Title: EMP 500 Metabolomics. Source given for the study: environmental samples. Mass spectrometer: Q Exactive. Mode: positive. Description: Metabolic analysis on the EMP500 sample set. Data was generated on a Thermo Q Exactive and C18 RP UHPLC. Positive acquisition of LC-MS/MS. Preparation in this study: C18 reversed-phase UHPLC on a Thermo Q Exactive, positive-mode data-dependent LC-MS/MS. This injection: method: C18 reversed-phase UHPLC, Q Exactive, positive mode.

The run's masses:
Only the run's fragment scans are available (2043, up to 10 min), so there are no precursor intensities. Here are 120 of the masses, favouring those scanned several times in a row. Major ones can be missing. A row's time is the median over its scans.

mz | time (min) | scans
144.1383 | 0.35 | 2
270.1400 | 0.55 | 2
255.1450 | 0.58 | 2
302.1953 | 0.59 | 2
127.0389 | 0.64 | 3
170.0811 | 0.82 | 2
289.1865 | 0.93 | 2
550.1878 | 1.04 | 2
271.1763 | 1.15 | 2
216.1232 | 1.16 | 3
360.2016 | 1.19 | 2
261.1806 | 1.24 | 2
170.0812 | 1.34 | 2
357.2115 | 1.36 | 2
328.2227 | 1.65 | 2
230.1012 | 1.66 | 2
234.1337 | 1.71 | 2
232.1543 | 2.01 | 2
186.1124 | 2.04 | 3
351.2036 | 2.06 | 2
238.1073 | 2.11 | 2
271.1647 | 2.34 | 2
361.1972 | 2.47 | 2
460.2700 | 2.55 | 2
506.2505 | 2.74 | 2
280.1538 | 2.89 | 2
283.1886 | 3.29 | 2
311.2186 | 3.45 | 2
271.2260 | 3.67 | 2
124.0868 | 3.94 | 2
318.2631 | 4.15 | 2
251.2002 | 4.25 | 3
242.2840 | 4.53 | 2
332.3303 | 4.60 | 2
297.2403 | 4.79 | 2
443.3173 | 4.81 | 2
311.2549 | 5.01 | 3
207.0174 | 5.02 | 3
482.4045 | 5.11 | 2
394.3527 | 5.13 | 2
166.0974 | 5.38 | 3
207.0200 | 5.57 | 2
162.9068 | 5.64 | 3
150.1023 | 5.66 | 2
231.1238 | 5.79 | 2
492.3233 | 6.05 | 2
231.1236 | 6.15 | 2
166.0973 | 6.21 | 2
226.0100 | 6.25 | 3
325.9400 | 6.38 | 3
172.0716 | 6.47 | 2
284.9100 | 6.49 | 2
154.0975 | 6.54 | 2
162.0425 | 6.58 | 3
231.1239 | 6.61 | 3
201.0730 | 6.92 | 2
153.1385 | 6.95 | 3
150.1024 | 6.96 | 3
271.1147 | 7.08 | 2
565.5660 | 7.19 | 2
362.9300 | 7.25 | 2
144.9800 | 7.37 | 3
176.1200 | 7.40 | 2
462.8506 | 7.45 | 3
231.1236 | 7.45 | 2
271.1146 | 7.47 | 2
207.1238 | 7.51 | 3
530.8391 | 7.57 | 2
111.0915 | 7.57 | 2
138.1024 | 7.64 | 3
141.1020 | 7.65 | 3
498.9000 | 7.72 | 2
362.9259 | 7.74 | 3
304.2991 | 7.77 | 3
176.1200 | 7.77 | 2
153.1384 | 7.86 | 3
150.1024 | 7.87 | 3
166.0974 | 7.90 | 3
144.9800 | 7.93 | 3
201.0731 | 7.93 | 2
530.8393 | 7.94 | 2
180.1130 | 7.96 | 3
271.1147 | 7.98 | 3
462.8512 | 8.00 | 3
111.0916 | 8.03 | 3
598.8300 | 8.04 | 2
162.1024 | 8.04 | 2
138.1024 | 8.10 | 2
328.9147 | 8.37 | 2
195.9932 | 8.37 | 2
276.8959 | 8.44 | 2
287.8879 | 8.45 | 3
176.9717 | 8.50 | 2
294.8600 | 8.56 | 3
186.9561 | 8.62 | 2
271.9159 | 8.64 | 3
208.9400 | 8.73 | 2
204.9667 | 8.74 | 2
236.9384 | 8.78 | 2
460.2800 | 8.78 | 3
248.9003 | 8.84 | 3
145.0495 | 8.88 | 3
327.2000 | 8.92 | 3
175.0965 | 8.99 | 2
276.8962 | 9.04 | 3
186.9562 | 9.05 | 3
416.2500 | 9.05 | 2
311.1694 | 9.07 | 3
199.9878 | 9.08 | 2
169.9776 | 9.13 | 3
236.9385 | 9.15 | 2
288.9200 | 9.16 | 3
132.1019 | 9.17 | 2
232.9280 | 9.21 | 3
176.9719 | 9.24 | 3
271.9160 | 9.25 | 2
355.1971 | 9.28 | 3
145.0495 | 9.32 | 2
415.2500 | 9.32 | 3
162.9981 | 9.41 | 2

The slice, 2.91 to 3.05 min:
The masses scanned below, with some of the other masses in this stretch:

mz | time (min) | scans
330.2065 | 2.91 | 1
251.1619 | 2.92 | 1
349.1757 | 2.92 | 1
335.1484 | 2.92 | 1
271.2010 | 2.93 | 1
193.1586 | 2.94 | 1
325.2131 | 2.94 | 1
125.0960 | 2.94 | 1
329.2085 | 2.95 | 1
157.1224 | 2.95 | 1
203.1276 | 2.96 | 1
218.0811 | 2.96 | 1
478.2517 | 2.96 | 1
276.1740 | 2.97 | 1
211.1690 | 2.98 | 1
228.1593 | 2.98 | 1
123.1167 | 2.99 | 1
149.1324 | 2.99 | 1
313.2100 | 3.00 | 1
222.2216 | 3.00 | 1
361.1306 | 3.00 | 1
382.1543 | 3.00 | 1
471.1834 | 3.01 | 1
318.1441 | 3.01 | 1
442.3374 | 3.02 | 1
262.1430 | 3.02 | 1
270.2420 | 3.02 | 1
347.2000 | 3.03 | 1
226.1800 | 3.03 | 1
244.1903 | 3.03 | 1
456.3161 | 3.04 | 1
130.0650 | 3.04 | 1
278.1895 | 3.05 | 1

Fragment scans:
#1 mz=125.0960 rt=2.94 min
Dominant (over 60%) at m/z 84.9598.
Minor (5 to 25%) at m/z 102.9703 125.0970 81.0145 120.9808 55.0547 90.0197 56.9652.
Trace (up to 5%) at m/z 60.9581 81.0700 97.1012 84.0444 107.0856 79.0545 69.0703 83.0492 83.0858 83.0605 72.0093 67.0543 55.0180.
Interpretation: Ion formula probably C8H13O+. May be an in-source fragment. Some main peaks are unassigned, so the spectrum may be mixed.

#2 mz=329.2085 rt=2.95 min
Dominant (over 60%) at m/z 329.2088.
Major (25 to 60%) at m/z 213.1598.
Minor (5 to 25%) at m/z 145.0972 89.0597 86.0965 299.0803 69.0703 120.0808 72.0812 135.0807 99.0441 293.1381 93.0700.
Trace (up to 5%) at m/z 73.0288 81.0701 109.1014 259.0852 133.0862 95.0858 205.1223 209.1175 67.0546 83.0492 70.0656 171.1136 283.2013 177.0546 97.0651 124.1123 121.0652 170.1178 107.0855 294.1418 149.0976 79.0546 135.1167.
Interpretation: Fragments with one fitting formula: 170.1178 C9H16NO2+, 145.0972 C6H13N2O2+, 135.0807 C9H11O+, 133.0862 C6H13O3+, 124.1123 C8H14N+, 121.0652 C8H9O+, 120.0808 C8H10N+, 109.1014 C8H13+, 107.0855 C8H11+, 99.0441 C5H7O2+, 97.0651 C6H9O+, 95.0858 C7H11+, 93.0700 C7H9+, 89.0597 C4H9O2+, 86.0965 C5H12N+, 83.0492 C5H7O+, 81.0701 C6H9+, 73.0288 C3H5O2+, 72.0812 C4H10N+, 70.0656 C4H8N+, 69.0703 C5H9+, 67.0546 C5H7+. Commonly read as 120.0808 (phenylalanine immonium), 89.0597 (polyethylene glycol unit), 86.0965 (leucine or isoleucine immonium), though other structures fit. Ranked ion formulas (unconfirmed): C16H29N2O5+ 0.33. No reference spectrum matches.

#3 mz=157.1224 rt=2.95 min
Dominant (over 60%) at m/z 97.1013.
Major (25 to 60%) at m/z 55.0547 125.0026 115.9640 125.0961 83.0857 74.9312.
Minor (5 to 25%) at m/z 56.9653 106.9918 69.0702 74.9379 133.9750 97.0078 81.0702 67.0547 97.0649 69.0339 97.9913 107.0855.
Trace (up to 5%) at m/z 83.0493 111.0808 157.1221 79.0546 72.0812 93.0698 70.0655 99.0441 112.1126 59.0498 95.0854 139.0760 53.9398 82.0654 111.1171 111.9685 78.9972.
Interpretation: Likely formula C9H16O2 ([M+H]+, ion C9H17O2+).
Annotated peaks:
55.0547 C4H7+
67.0547 C5H7+ loss of C4H10O2
69.0339 C4H5O+ loss of C5H12O
69.0702 C5H9+ loss of C4H8O2
79.0546 C6H7+
81.0702 C6H9+ loss of C3H8O2
83.0493 C5H7O+ loss of C4H10O
83.0857 C6H11+ loss of C3H6O2
93.0698 C7H9+
97.0649 C6H9O+ loss of C3H8O
97.1013 C7H13+ loss of C2H4O2
107.0855 C8H11+
111.0808 C7H11O+ loss of C2H6O
125.0961 C8H13O+ loss of CH4O
157.1221 precursor

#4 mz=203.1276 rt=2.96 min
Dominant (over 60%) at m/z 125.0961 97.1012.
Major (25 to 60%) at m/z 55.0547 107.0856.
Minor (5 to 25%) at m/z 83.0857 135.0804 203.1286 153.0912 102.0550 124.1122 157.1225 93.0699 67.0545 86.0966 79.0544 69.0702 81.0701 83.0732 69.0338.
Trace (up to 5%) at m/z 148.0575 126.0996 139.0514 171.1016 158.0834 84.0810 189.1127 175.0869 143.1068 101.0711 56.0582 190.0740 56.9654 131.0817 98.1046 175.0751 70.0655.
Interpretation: Likely formula C10H18O4 ([M+H]+, ion C10H19O4+).
Chance of each structure for C10H18O4 [M+H]+:
COC(=O)CCCCCCCC(=O)O, p=58%
Sebacic acid, O=C(O)CCCCCCCCC(=O)O, p=9%
other, p=33%
Annotated peaks:
55.0547 C4H7+
67.0545 C5H7+
69.0338 C4H5O+
69.0702 C5H9+
79.0544 C6H7+
81.0701 C6H9+
83.0857 C6H11+
93.0699 C7H9+
97.1012 C7H13+
107.0856 C8H11+
125.0961 C8H13O+ loss of C2H6O3
135.0804 C9H11O+
153.0912 C9H13O2+
157.1225 C9H17O2+ loss of CH2O2
171.1016 C9H15O3+ loss of CH4O
203.1286 precursor

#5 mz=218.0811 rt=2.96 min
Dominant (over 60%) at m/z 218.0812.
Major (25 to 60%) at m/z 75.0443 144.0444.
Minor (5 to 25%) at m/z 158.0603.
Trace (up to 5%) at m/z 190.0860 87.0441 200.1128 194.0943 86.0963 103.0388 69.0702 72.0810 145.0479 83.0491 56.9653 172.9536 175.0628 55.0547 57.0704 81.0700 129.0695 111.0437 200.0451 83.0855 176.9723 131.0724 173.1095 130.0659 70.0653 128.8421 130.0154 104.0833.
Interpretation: Composition C12H12NO3+; not identified further.
Annotated peaks:
75.0443 C3H7O2+
87.0441 C4H7O2+
103.0388 C4H7O3+
144.0444 C9H6NO+ loss of C3H6O2
158.0603 C10H8NO+ loss of C2H4O2
190.0860 C11H12NO2+ loss of CO
218.0812 precursor

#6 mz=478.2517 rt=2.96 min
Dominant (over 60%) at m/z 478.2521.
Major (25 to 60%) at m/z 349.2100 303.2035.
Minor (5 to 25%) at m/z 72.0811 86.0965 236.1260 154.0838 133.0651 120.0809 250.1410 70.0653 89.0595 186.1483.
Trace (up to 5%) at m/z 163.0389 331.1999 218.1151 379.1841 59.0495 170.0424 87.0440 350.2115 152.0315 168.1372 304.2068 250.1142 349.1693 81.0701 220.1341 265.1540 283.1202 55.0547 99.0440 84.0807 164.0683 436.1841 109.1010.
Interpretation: Likely formula C22H37N3O7 ([M+Na]+, ion C22H37N3NaO7+). This ion alone may not settle the call.
Annotated peaks:
55.0547 C4H7+
59.0495 C3H7O+
70.0653 C4H8N+
72.0811 C4H10N+
81.0701 C6H9+
84.0807 C5H10N+
86.0965 C5H12N+
87.0440 C4H7O2+
89.0595 C4H9O2+
99.0440 C5H7O2+
109.1010 C8H13+
120.0809 C8H10N+
133.0651 C9H9O+
152.0315 C5H7NNaO3+
154.0838 C6H13NNaO2+
163.0389 C9H7O3+
164.0683 C7H11NNaO2+
170.0424 C5H9NNaO4+
186.1483 C10H20NO2+
218.1151 C11H17NNaO2+
220.1341 C13H18NO2+
236.1260 C11H19NNaO3+
265.1540 C14H21N2O3+
303.2035 C16H28N2NaO2+
349.2100 C17H30N2NaO4+
379.1841 C17H28N2NaO6+ loss of C5H9NO
478.2521 precursor

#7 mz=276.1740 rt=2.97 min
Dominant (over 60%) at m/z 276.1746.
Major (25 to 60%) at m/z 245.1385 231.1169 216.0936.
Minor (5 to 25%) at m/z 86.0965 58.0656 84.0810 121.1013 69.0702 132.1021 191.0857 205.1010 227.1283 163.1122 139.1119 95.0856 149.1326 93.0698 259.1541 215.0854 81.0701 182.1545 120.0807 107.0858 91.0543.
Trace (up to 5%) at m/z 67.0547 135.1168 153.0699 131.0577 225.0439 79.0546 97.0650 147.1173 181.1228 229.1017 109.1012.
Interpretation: Composition C20H22N+; not identified further.
Annotated peaks:
58.0656 C3H8N+
67.0547 C5H7+
69.0702 C5H9+
79.0546 C6H7+
81.0701 C6H9+
84.0810 C5H10N+
86.0965 C5H12N+
91.0543 C7H7+
93.0698 C7H9+
95.0856 C7H11+
107.0858 C8H11+
109.1012 C8H13+
120.0807 C8H10N+
121.1013 C9H13+
135.1168 C10H15+
147.1173 C11H15+
149.1326 C11H17+
153.0699 C12H9+
191.0857 C15H11+ loss of C5H11N
205.1010 C16H13+ loss of C4H9N
216.0936 C17H12+•
231.1169 C18H15+ loss of C2H7N
276.1746 precursor

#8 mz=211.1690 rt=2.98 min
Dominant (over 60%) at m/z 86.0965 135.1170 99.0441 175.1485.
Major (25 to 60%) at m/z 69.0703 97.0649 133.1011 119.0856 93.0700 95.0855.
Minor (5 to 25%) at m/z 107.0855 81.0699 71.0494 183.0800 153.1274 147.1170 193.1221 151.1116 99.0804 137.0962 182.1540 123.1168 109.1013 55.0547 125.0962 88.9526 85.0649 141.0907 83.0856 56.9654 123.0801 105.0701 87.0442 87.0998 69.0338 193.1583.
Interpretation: Mass differences fit H2O to 193.1583, 2 H2O to 175.1485. Fragments with one fitting formula: 153.1274 C10H17O+, 137.0962 C9H13O+, 135.1170 C10H15+, 125.0962 C8H13O+, 123.1168 C9H15+, 109.1013 C8H13+, 107.0855 C8H11+, 99.0441 C5H7O2+, 97.0649 C6H9O+, 95.0855 C7H11+, 93.0700 C7H9+, 87.0442 C4H7O2+, 85.0649 C5H9O+, 83.0856 C6H11+, 81.0699 C6H9+, 71.0494 C4H7O+, 69.0703 C5H9+, 69.0338 C4H5O+, 55.0547 C4H7+. No formula scored well. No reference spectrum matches.

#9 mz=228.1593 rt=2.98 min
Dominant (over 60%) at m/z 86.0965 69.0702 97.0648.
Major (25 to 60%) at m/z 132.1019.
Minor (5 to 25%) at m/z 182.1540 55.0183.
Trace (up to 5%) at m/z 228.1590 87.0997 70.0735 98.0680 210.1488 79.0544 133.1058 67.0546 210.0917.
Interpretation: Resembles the [M+H]+ spectrum of Leu-C7:0 (CCCCCCC(=O)NC(CC(C)C)C(=O)O, m/z 244.1907); the precursor differs by -CH4. Formula C12H21NO3, [M+H]+. The link is tentative.
Annotated peaks:
69.0702 C5H9+
79.0544 C6H7+
86.0965 C5H12N+
97.0648 C6H9O+
132.1019 C6H14NO2+ loss of C6H8O
182.1540 C11H20NO+ loss of CH2O2
210.1488 C12H20NO2+ loss of H2O
228.1590 precursor

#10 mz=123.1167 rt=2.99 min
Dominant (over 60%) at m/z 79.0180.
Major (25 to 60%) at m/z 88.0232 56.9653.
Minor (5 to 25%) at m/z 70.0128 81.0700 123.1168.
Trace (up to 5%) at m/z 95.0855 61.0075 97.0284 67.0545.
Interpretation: Ion formula probably C9H15+. May be an in-source fragment. Some main peaks are unassigned, so the spectrum may be mixed.

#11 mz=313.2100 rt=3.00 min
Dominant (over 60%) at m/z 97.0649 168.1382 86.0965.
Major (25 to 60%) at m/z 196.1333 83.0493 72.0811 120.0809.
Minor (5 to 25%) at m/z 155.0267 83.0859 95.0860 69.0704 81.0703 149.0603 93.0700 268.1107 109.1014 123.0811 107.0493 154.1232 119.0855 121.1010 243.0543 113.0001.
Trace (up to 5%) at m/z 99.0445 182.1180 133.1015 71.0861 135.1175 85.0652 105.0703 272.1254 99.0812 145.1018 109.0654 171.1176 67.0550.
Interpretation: Ion formula probably C16H29N2O4+. This scan alone may not settle the call.
Annotated peaks:
67.0550 C5H7+
69.0704 C5H9+
71.0861 C5H11+
72.0811 C4H10N+
81.0703 C6H9+
83.0493 C5H7O+
83.0859 C6H11+
85.0652 C5H9O+
86.0965 C5H12N+
93.0700 C7H9+
95.0860 C7H11+
97.0649 C6H9O+
99.0445 C5H7O2+
99.0812 C6H11O+
105.0703 C8H9+
107.0493 C7H7O+
109.0654 C7H9O+
109.1014 C8H13+
119.0855 C9H11+
120.0809 C8H10N+
121.1010 C9H13+
123.0811 C8H11O+
133.1015 C10H13+
135.1175 C10H15+
145.1018 C11H13+
149.0603 C9H9O2+
154.1232 C9H16NO+
168.1382 C10H18NO+
171.1176 C13H15+
182.1180 C10H16NO2+
196.1333 C11H18NO2+

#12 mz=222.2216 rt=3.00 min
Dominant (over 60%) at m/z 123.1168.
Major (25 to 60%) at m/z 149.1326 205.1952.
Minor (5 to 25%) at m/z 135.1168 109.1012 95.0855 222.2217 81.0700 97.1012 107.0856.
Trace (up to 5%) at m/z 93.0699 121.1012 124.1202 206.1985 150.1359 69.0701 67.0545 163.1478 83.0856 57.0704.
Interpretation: Composition C15H28N+; not identified further.
Annotated peaks:
81.0700 C6H9+
93.0699 C7H9+
95.0855 C7H11+
97.1012 C7H13+
107.0856 C8H11+
109.1012 C8H13+
123.1168 C9H15+ loss of C6H13N
135.1168 C10H15+ loss of C5H13N
149.1326 C11H17+ loss of C4H11N
205.1952 C15H25+ loss of NH3
222.2217 precursor

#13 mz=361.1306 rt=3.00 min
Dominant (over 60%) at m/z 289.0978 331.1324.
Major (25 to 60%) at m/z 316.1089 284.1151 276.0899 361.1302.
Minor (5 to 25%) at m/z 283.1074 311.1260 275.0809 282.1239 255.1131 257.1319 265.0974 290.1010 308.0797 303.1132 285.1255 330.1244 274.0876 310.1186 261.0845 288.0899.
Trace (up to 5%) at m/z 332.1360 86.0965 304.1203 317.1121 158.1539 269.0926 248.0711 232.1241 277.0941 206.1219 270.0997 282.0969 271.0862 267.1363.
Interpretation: Tentatively O=NN1CCN(c2cc3c(cc2F)c(=O)c(C(=O)O)cn3C2CC2)CC1 or a related isomer (C17H17FN4O4, [M+H]+).
Chance of each structure for C17H17FN4O4 [M+H]+:
O=NN1CCN(c2cc3c(cc2F)c(=O)c(C(=O)O)cn3C2CC2)CC1, p=26%
other, p=74%
Annotated peaks:
86.0965 C5H12N+
274.0876 C15H13FNO3+ loss of C2H5N3O
275.0809 C17H11N2O2+
284.1151 C16H16N2O3+•
289.0978 C15H14FN2O3+ loss of C2H4N2O
303.1132 C16H16FN2O3+ loss of CH2N2O
316.1089 C16H15FN3O3+ loss of CH3NO
361.1302 precursor

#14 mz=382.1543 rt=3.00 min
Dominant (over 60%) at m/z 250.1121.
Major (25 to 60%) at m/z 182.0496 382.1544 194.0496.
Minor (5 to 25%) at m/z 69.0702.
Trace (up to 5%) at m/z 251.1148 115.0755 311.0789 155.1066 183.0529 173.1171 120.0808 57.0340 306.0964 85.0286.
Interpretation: Likely CSc1nc(NCC=C(C)C)c2ncn(C3OC(CO)C(O)C3O)c2n1 (C16H23N5O4S, [M+H]+).
Chance of each structure for C16H23N5O4S [M+H]+:
CSc1nc(NCC=C(C)C)c2ncn(C3OC(CO)C(O)C3O)c2n1, p=77%
other, p=23%
Annotated peaks:
69.0702 C5H9+ (*CC=C(C)C)
182.0496 C6H8N5S+
194.0496 C7H8N5S+
250.1121 C11H16N5S+ (*n1cnc2c(NCC=C(C)C)nc(SC)nc21)
382.1544 precursor

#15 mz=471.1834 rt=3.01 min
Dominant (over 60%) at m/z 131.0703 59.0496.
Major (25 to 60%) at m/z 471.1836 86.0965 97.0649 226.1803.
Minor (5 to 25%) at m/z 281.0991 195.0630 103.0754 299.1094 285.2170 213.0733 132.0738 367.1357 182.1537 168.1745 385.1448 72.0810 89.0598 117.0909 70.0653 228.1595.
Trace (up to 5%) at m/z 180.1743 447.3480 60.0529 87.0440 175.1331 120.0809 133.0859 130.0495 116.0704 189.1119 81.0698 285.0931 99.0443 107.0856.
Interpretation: Fragments with one fitting formula: 168.1745 C11H22N+, 131.0703 C6H11O3+, 103.0754 C5H11O2+, 97.0649 C6H9O+, 89.0598 C4H9O2+, 86.0965 C5H12N+, 72.0810 C4H10N+, 70.0653 C4H8N+, 59.0496 C3H7O+. Commonly read as 86.0965 (leucine or isoleucine immonium), though other structures fit. No formula scored well. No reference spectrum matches.

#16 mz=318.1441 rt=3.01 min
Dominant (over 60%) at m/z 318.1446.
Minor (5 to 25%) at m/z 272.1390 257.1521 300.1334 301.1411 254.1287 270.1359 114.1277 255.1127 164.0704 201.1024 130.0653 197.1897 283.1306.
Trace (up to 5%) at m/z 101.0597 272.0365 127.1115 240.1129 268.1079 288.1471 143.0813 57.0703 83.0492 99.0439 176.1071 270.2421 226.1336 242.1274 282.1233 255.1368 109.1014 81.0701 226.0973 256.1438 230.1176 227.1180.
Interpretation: Likely formula C16H19N3O4 ([M+H]+, ion C16H20N3O4+).
Annotated peaks:
57.0703 C4H9+
81.0701 C6H9+
83.0492 C5H7O+
99.0439 C5H7O2+
101.0597 C5H9O2+
109.1014 C8H13+
127.1115 C8H15O+
130.0653 C9H8N+
143.0813 C6H11N2O2+
164.0704 C9H10NO2+
176.1071 C11H14NO+
201.1024 C12H13N2O+
226.0973 C13H12N3O+ loss of C3H8O3
226.1336 C14H16N3+ loss of C2H4O4
227.1180 C14H15N2O+ loss of C2H5NO3
230.1176 C14H16NO2+ loss of C2H4N2O2
240.1129 C14H14N3O+ loss of C2H6O3
254.1287 C15H16N3O+ loss of CH2O2 + H2O
255.1127 C15H15N2O2+ loss of CH5NO2
255.1368 C15H17N3O+•
256.1438 C15H18N3O+ loss of CH2O3
257.1521 C15H19N3O+•
268.1079 C15H14N3O2+
272.1390 C15H18N3O2+ loss of CH2O2
282.1233 C16H16N3O2+ loss of 2 H2O
283.1306 C16H17N3O2+•
300.1334 C16H18N3O3+ loss of H2O
301.1411 C16H19N3O3+•
318.1446 precursor

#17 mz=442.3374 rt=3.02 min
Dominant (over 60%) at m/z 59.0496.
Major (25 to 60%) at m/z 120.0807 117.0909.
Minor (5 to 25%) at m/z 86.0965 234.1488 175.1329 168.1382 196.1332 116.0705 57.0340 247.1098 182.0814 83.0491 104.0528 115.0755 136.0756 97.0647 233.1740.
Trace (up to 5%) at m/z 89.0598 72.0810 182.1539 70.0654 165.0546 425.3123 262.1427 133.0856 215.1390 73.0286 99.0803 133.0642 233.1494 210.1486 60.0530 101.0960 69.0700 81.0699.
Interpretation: Ion formula probably C21H48NO8+.
Annotated peaks:
57.0340 C3H5O+
59.0496 C3H7O+
83.0491 C5H7O+
89.0598 C4H9O2+
97.0647 C6H9O+
115.0755 C6H11O2+
117.0909 C6H13O2+
168.1382 C10H18NO+
175.1329 C9H19O3+
182.0814 C9H12NO3+
196.1332 C11H18NO2+
233.1740 C12H25O4+
234.1488 C14H20NO2+

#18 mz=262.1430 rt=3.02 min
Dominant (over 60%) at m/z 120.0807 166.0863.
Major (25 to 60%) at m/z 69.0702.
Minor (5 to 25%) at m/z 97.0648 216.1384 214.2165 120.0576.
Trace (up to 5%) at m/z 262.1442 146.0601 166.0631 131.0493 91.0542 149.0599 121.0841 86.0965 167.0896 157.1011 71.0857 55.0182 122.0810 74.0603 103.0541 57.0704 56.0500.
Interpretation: Likely formula C15H19NO3 ([M+H]+, ion C15H20NO3+).
Annotated peaks:
69.0702 C5H9+
97.0648 C6H9O+
120.0807 C8H10N+
166.0863 C9H12NO2+ loss of C6H8O
216.1384 C14H18NO+ loss of CH2O2
262.1442 precursor

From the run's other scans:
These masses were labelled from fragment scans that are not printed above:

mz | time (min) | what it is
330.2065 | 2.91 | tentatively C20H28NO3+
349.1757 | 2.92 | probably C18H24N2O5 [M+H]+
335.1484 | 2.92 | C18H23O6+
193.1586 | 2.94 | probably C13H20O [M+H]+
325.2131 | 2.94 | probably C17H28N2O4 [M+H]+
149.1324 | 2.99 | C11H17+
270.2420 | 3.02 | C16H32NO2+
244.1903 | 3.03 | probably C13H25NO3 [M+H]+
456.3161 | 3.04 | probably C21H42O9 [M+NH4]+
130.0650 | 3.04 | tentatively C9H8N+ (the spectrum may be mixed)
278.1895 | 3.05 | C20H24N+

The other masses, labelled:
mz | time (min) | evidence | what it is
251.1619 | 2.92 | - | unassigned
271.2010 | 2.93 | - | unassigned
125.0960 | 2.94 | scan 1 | tentatively C8H13O+ (the spectrum may be mixed)
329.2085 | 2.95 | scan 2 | unassigned
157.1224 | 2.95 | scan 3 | probably C9H16O2 [M+H]+
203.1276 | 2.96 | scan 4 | probably C10H18O4 [M+H]+
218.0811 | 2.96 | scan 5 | C12H12NO3+
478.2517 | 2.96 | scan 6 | probably C22H37N3O7 [M+Na]+
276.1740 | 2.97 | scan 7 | C20H22N+
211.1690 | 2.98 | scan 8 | unassigned
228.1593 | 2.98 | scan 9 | probably C12H21NO3 [M+H]+
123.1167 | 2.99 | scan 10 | tentatively C9H15+ (the spectrum may be mixed)
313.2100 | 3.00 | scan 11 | tentatively C16H29N2O4+
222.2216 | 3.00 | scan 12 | C15H28N+
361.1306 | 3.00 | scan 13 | tentatively O=NN1CCN(c2cc3c(cc2F)c(=O)c(C(=O)O)cn3C2CC2)CC1 or an isomer, C17H17FN4O4 [M+H]+
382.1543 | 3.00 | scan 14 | likely CSc1nc(NCC=C(C)C)c2ncn(C3OC(CO)C(O)C3O)c2n1, C16H23N5O4S [M+H]+
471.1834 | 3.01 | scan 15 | unassigned
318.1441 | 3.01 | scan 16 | probably C16H19N3O4 [M+H]+
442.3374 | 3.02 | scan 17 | tentatively C21H48NO8+
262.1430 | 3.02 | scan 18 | probably C15H19NO3 [M+H]+
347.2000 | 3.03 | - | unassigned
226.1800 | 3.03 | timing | probably [M+H-H2O]+ of the molecule that gives 244.1903 (C13H25NO3)

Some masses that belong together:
- At 3.03 min, 2 masses probably come from one molecule, C13H25NO3: 244.1903 [M+H]+ and 226.1800 [M+H-H2O]+.